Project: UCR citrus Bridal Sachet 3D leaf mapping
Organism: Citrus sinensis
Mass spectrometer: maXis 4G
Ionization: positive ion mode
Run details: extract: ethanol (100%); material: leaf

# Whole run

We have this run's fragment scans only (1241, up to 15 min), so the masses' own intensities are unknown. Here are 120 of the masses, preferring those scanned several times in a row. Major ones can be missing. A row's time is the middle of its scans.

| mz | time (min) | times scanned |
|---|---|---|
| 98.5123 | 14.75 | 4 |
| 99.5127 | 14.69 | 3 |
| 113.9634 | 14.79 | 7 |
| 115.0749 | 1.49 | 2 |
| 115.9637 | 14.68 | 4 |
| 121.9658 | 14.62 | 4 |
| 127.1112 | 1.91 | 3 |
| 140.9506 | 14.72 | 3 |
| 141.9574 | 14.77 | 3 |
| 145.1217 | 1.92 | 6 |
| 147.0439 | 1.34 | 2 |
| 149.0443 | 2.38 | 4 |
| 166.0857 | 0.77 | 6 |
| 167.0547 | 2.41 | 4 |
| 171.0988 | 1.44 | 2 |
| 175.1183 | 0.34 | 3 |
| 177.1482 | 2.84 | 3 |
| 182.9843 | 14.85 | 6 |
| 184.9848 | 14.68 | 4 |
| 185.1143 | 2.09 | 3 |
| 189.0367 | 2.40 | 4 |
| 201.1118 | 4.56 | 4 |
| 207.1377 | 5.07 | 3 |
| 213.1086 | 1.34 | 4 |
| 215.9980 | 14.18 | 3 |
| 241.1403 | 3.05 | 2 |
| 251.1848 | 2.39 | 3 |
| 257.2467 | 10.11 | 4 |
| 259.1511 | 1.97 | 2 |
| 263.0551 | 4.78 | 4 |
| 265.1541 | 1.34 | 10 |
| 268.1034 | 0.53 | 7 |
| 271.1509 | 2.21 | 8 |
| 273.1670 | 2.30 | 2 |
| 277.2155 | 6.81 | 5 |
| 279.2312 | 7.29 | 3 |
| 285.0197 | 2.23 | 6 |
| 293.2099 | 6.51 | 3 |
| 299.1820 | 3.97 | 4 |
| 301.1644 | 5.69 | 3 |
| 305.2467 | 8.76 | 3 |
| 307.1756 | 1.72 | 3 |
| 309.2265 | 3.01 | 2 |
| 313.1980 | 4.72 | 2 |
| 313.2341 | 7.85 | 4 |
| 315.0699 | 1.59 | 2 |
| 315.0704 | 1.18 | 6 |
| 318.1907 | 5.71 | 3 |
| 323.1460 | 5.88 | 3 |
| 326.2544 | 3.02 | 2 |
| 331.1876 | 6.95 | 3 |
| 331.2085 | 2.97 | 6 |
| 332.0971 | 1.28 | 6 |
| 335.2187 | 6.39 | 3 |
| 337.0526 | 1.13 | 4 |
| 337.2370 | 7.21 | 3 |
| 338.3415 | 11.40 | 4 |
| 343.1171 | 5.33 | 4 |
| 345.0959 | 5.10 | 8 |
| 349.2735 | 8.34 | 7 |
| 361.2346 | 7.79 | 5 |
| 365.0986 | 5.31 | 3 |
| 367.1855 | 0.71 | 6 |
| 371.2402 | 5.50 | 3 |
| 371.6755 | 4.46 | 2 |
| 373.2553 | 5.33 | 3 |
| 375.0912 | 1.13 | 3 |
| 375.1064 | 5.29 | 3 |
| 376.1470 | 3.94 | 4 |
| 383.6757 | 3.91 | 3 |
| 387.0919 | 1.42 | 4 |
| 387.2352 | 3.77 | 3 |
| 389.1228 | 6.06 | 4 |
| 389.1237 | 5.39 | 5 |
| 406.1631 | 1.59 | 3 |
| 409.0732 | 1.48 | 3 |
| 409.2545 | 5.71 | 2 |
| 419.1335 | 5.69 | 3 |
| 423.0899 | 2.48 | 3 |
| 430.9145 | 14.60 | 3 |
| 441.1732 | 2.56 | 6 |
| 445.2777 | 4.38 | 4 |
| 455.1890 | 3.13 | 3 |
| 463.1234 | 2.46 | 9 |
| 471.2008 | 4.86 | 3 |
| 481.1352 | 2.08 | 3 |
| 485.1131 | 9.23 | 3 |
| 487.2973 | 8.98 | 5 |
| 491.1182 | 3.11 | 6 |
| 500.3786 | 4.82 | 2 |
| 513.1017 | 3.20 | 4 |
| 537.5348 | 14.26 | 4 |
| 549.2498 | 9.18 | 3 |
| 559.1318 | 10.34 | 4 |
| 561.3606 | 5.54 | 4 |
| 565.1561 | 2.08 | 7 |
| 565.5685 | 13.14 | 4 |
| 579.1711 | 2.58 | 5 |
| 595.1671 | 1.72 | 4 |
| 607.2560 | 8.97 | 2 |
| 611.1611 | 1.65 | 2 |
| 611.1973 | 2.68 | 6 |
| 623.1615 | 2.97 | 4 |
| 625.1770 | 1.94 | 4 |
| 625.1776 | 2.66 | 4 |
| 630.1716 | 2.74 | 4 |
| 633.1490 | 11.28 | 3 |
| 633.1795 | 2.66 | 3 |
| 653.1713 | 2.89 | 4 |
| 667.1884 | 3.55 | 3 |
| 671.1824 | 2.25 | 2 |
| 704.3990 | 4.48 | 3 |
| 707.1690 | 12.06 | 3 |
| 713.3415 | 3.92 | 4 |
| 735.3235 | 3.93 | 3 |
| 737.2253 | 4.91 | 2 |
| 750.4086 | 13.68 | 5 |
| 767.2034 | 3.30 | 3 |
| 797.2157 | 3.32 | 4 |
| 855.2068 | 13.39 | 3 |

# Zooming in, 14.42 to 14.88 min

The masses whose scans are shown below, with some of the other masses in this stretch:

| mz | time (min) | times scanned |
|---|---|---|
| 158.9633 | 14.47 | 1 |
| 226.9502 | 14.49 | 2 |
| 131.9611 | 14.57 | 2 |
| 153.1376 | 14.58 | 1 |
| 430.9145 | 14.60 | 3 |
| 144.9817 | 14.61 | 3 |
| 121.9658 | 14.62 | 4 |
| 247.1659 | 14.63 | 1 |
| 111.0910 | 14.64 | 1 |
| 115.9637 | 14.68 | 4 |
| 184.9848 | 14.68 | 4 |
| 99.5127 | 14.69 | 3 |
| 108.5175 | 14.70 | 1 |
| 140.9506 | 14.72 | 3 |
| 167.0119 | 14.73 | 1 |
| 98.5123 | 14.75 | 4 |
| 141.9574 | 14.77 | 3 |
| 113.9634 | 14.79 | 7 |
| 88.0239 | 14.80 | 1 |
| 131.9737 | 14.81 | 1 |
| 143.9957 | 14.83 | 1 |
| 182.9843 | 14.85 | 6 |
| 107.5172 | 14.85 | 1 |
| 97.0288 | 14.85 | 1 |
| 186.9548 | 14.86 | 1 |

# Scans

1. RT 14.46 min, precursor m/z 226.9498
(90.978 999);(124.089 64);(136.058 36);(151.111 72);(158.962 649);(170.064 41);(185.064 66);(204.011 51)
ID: Likely salt cluster ion. A better scan would help confirm this.

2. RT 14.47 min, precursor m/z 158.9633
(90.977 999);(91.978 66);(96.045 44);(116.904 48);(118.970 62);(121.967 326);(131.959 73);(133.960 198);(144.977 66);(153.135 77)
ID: Likely salt cluster ion.

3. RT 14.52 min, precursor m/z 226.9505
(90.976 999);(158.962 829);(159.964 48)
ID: Likely salt cluster ion.

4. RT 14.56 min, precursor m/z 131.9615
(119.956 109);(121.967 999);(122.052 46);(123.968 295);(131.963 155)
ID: Likely inorganic or metal-containing ion. A better scan would help confirm this.

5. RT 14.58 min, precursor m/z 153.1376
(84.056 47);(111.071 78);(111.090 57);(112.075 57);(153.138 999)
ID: Neutral losses: C3H6 to 111.090. Composition C9H17N2+; not identified further. A better scan would help confirm this.

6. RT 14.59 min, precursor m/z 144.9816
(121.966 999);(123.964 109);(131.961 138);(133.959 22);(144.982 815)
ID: Likely inorganic or metal-containing ion.

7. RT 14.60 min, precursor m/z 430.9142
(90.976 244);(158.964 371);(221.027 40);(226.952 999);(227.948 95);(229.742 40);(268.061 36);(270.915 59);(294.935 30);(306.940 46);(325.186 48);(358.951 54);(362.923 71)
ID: Likely salt cluster ion.

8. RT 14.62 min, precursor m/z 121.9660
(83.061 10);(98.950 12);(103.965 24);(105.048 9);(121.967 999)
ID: Likely inorganic or metal-containing ion. A better scan would help confirm this.

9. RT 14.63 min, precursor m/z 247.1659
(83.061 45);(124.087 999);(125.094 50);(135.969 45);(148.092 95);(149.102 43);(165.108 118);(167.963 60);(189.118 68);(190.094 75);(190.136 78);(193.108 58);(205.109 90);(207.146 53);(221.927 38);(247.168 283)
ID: Composition C12H19N6+; not identified further. A better scan would help confirm this.

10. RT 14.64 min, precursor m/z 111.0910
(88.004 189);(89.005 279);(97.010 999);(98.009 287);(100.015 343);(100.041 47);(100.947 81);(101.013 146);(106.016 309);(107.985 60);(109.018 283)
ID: Tentative composition C6H11N2+. A better scan would help confirm this. Some main peaks are unassigned, so the spectrum may be mixed.

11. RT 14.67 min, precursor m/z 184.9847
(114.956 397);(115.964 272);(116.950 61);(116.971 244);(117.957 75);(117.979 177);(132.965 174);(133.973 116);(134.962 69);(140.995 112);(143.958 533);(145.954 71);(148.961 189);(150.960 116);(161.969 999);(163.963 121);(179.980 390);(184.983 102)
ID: Likely inorganic or metal-containing ion.

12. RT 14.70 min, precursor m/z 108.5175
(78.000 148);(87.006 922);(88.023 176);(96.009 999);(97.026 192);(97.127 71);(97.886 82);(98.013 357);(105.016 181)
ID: No formula scored well. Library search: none.

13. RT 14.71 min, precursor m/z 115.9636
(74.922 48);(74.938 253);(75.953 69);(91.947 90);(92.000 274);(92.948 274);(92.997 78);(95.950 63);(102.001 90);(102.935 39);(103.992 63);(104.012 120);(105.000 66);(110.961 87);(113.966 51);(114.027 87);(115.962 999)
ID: Likely inorganic or metal-containing ion. A better scan would help confirm this.

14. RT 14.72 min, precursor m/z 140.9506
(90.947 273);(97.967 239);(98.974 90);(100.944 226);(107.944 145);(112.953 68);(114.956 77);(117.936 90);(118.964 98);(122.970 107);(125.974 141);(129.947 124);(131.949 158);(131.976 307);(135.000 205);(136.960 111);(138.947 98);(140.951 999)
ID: Likely inorganic or metal-containing ion. A better scan would help confirm this.

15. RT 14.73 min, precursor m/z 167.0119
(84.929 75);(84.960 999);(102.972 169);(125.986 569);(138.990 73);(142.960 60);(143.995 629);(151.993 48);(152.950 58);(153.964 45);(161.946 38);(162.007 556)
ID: Likely inorganic or metal-containing ion.

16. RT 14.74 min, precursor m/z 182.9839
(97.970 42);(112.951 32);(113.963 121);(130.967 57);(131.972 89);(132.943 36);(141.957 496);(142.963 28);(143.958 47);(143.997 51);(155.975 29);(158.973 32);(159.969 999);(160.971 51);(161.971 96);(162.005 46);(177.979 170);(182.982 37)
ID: Likely inorganic or metal-containing ion.

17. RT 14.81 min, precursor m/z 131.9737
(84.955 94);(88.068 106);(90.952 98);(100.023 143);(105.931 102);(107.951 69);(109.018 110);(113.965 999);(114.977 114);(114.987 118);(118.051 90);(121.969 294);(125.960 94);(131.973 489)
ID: Probably not a sample metabolite as such: iron adduct ion, FeC2H6NO2+. A better scan would help confirm this.

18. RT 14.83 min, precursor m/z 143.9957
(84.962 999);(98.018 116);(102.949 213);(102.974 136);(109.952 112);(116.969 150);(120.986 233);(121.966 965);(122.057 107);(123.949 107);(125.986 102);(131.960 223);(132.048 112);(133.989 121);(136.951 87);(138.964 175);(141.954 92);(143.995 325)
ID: Likely inorganic or metal-containing ion. A better scan would help confirm this.

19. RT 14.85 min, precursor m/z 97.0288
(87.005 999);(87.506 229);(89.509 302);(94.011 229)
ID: Tentative composition C5H5O2+. A better scan would help confirm this.

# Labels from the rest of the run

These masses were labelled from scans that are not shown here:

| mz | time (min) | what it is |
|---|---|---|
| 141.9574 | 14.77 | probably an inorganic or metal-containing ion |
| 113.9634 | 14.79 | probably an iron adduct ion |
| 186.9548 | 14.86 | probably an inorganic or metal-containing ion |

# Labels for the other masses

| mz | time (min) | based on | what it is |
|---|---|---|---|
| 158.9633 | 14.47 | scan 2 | probably a salt cluster ion |
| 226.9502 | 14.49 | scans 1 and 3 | probably a salt cluster ion |
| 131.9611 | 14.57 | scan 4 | probably an inorganic or metal-containing ion |
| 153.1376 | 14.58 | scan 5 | probably C9H17N2+ |
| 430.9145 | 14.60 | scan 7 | probably a salt cluster ion |
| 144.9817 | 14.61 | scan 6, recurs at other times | probably an inorganic or metal-containing ion (perhaps background, or a peak's tail) |
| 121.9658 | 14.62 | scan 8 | probably an inorganic or metal-containing ion |
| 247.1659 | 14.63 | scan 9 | probably C12H19N6+ |
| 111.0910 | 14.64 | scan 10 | tentatively C6H11N2+ (the spectrum may be mixed) |
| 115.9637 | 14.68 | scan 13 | probably an inorganic or metal-containing ion |
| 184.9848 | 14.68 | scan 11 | probably an inorganic or metal-containing ion |
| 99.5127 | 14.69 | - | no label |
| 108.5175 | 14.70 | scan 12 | no label |
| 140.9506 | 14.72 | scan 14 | probably an inorganic or metal-containing ion |
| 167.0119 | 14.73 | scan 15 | probably an inorganic or metal-containing ion |
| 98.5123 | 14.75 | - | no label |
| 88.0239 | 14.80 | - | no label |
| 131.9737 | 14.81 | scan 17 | probably an iron adduct ion |
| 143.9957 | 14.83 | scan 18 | probably an inorganic or metal-containing ion |
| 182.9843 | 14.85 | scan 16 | probably an inorganic or metal-containing ion |
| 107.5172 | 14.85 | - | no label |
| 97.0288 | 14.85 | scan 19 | tentatively C5H5O2+ |